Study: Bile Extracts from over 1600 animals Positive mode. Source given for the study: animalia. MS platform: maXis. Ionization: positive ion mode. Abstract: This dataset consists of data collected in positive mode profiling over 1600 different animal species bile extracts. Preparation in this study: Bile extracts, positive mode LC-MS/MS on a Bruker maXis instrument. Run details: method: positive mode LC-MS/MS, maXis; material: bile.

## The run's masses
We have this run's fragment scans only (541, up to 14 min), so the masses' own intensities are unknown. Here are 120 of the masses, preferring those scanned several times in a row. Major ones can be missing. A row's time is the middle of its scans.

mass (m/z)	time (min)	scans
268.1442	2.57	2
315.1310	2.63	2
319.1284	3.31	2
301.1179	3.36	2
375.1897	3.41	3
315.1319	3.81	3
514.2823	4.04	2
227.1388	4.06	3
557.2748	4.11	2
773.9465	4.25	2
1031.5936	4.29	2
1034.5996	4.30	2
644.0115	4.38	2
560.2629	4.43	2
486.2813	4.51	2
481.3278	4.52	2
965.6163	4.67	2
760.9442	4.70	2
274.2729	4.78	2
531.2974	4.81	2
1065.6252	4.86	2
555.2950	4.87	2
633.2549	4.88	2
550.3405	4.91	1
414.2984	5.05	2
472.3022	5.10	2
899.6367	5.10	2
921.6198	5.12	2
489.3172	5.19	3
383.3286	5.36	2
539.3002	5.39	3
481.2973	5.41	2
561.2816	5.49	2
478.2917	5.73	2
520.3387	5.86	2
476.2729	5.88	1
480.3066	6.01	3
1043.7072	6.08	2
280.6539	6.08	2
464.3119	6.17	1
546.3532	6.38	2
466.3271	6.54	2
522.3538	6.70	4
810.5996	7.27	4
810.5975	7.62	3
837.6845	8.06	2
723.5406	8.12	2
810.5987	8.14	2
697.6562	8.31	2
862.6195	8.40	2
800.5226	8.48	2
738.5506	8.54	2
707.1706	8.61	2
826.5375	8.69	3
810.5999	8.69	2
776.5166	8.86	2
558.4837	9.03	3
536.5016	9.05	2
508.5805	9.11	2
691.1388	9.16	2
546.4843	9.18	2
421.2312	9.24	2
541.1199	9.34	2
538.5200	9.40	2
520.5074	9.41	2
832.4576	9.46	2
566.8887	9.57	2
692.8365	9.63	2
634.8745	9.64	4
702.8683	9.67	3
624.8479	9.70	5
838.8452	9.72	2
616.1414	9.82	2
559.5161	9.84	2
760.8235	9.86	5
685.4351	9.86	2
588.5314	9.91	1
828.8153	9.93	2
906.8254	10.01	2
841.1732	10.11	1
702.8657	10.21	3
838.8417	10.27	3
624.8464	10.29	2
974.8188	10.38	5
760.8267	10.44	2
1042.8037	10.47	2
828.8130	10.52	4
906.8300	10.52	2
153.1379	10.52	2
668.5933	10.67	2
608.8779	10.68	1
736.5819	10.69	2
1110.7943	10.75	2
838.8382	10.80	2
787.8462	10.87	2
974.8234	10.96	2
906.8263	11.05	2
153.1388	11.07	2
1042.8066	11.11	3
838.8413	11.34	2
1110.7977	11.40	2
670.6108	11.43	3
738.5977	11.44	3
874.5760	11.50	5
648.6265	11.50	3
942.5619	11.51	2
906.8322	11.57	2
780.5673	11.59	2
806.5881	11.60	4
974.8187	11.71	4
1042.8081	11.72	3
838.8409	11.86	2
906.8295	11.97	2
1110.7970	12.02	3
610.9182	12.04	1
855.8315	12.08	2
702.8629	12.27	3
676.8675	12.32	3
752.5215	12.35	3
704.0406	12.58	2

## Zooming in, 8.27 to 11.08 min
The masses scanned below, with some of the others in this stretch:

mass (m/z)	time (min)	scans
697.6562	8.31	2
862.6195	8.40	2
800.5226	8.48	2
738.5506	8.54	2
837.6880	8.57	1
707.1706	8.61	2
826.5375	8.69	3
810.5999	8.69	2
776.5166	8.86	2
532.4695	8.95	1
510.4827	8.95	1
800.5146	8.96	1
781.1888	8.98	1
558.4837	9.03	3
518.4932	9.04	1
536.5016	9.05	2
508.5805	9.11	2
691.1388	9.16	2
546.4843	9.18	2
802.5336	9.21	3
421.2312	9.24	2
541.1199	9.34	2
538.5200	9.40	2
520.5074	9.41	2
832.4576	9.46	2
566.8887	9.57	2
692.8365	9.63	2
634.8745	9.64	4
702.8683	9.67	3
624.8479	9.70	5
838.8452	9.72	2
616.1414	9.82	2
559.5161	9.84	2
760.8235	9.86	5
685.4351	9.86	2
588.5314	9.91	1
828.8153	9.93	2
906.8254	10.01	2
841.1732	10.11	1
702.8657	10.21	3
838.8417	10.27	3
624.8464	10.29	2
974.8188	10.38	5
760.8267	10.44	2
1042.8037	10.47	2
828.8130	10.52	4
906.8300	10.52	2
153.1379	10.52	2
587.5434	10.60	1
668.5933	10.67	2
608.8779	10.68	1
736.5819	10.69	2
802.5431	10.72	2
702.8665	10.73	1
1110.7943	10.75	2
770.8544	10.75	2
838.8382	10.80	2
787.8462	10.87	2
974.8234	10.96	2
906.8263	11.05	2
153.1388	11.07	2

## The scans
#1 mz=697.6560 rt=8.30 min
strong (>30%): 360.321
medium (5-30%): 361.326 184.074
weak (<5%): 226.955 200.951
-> Composition C44H86N2NaO2+; not identified further. This ion alone may not settle the call.

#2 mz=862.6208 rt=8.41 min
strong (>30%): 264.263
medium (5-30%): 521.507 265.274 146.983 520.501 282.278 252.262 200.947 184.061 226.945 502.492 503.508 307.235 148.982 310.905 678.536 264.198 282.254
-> Assigned ions: 282.278 C18H36NO+, 184.061 C8H10NO4+. Composition C46H88NO13+; not identified further. Some main peaks are unassigned, so the spectrum may be mixed.

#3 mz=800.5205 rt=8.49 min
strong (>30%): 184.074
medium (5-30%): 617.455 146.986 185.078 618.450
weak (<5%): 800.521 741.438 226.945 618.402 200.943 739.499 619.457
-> Likely the lipid PC 38:9 (C46H74NO8P, [M+H]+).

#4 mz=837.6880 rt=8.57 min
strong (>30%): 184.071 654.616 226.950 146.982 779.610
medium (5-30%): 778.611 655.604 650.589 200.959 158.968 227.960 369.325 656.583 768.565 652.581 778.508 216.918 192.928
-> Ion formula probably C47H95N2NaO6P+. This scan alone may not settle the call.

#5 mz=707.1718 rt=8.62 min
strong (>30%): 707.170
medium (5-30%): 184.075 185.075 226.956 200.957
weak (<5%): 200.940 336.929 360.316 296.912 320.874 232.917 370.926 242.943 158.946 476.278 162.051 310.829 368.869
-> Reads as siloxane background ion. This scan alone may not settle the call.

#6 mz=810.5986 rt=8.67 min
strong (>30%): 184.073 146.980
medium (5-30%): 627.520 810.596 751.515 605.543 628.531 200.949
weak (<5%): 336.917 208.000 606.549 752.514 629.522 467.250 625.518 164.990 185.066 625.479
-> Likely formula C46H84NO8P ([M+H]+, ion C46H85NO8P+).

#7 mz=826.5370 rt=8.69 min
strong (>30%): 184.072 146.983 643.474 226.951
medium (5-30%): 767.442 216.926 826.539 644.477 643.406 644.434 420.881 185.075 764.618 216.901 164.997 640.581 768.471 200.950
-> Likely the lipid PC 40:9;O (C48H78NO9P, [M+H-H2O]+).

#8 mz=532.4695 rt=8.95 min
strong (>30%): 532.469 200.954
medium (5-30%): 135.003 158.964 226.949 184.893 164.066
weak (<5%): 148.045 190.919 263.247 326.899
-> Ion formula probably C34H62NO3+. This scan alone may not settle the call.

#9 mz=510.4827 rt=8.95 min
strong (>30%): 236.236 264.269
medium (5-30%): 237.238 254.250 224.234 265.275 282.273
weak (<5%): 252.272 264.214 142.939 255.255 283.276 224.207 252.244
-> Assigned ions: 264.269 C18H34N+, 254.250 C16H32NO+, 236.236 C16H30N+. Tentatively the lipid Cer 32:1;O2 (C32H63NO3, [M+H]+).

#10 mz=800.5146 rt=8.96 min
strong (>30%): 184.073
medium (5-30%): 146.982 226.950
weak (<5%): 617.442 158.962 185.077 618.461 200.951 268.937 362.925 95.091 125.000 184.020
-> Ion formula probably C44H76NNaO8P+. This scan alone may not settle the call.

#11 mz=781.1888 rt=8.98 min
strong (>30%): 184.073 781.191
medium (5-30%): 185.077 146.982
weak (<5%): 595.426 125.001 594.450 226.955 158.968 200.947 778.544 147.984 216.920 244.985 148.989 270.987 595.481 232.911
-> Reads as siloxane background ion. This scan alone may not settle the call.

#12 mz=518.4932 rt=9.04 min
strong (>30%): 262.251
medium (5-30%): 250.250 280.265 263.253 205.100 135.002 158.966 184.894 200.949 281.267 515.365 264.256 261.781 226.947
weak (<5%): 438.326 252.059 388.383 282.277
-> Tentatively the lipid Cer 34:2;O2 (C34H65NO3, [M+H-H2O]+). This scan alone may not settle the call.

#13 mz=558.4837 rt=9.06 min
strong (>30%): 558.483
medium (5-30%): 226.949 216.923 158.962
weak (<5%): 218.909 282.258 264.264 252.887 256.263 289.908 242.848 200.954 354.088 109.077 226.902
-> Ion formula probably C36H64NO3+. This scan alone may not settle the call.

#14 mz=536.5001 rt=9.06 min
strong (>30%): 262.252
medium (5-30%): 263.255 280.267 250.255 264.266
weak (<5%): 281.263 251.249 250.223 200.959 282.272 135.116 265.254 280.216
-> Elutes with scan 12, and the two masses fit one molecule, C34H65NO3, as [M+H-H2O]+ there and [M+H]+ here. So this ion is probably C34H66NO3+.

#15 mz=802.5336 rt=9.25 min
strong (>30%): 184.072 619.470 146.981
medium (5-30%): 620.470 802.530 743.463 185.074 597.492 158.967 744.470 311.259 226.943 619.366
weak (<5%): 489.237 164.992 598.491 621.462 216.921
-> Assigned product ions: 743.463 C41H69NaO8P+, 146.981 C2H5NaO4P+. Composition C44H78NNaO8P+; not identified further.

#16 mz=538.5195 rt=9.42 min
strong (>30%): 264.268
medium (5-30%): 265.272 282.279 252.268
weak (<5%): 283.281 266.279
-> Peaks explained: 282.279 C18H36NO+, 264.268 C18H34N+. Lipid: Cer 18:1;O2/16:0 (C34H67NO3, [M+H]+).

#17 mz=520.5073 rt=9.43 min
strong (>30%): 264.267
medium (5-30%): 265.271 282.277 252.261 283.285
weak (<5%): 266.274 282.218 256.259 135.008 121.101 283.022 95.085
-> Fragments: 282.277 C18H36NO+, 264.267 C18H34N+. Level 3: Cer 18:1;O2/16:0 | C34H67NO3 | [M+H-H2O]+.

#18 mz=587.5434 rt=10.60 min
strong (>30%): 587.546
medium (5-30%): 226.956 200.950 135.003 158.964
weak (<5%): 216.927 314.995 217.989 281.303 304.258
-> Reads as inorganic or metal-containing ion. This scan alone may not settle the call.

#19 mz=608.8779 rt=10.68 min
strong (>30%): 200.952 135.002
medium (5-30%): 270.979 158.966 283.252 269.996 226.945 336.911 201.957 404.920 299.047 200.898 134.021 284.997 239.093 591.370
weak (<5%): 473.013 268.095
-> Reads as inorganic or metal-containing ion.

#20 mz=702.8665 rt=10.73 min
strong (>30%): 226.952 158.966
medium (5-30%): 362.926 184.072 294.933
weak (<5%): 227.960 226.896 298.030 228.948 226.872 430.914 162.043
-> Reads as salt cluster ion.

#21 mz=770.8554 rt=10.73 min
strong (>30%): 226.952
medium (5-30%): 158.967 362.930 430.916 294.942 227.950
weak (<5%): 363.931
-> Reads as salt cluster ion. This scan alone may not settle the call.

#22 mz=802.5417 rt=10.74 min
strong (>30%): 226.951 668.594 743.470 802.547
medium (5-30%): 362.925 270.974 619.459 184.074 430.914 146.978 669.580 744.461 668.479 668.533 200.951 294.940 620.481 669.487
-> Ion formula probably C46H77NO8P+. This scan alone may not settle the call. Some main peaks are unassigned, so the spectrum may be mixed.

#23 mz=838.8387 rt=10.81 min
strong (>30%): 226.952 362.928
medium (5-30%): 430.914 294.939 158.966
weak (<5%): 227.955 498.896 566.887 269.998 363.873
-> Reads as salt cluster ion.

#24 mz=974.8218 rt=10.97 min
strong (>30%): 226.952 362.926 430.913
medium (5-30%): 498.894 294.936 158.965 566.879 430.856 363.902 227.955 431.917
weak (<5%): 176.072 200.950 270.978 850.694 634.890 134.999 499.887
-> Likely salt cluster ion: C14H14O28Na15+.

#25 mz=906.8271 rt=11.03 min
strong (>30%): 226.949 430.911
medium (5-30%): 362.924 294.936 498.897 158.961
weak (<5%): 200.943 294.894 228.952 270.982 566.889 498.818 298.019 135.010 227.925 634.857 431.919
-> Reads as salt cluster ion.

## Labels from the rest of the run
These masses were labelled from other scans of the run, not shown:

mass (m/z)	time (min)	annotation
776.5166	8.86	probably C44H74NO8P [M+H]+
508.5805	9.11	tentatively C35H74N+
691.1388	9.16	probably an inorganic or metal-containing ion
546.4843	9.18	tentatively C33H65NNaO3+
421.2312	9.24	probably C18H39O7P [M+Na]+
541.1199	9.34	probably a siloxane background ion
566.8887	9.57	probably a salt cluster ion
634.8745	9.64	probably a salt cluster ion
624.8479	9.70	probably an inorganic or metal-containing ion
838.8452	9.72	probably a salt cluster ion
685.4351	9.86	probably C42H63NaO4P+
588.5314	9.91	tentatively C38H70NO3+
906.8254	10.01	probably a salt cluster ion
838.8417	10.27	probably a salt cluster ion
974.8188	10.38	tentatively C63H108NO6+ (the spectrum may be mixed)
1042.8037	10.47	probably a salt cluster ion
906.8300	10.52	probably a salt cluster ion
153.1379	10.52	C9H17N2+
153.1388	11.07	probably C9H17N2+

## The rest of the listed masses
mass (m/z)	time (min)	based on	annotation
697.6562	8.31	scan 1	probably C44H86N2NaO2+
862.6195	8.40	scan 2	probably C46H88NO13+ (the spectrum may be mixed)
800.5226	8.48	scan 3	likely PC 38:9, C46H74NO8P [M+H]+
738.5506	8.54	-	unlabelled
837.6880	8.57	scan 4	tentatively C47H95N2NaO6P+
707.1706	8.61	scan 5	probably a siloxane background ion
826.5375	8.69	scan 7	likely PC 40:9;O, C48H78NO9P [M+H-H2O]+
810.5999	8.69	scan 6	probably C46H84NO8P [M+H]+
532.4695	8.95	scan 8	tentatively C34H62NO3+
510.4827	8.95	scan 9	tentatively Cer 32:1;O2, C32H63NO3 [M+H]+
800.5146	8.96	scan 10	tentatively C44H76NNaO8P+
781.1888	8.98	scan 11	probably a siloxane background ion
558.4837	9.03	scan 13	tentatively C36H64NO3+
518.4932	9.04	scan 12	tentatively Cer 34:2;O2, C34H65NO3 [M+H-H2O]+
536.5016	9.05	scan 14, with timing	probably [M+H]+ of the molecule that gives 518.4932 (tentatively Cer 34:2;O2)
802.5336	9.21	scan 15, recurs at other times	C44H78NNaO8P+ (perhaps background, or a peak's tail)
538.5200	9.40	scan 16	Cer 18:1;O2/16:0, C34H67NO3 [M+H]+
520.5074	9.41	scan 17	Cer 18:1;O2/16:0, C34H67NO3 [M+H-H2O]+
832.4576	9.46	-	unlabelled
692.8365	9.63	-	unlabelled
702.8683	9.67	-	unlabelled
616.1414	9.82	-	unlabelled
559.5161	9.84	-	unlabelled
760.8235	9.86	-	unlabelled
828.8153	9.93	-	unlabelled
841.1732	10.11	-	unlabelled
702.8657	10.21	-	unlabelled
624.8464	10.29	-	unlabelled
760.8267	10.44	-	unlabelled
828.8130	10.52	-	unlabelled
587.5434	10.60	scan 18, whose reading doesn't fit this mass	unlabelled
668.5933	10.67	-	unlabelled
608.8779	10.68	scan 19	probably an inorganic or metal-containing ion
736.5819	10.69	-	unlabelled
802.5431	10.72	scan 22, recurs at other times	tentatively C46H77NO8P+ (the spectrum may be mixed) (perhaps background, or a peak's tail)
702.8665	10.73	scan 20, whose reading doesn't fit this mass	unlabelled
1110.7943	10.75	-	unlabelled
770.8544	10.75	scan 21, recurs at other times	probably a salt cluster ion (perhaps background, or a peak's tail)
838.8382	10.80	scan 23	probably a salt cluster ion
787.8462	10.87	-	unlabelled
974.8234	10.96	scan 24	probably a salt cluster ion
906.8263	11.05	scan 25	probably a salt cluster ion

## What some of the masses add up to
- At 9.04 min, 2 masses probably come from one molecule, tentatively Cer 34:2;O2 (C34H65NO3): 518.4932 [M+H-H2O]+ and 536.5016 [M+H]+.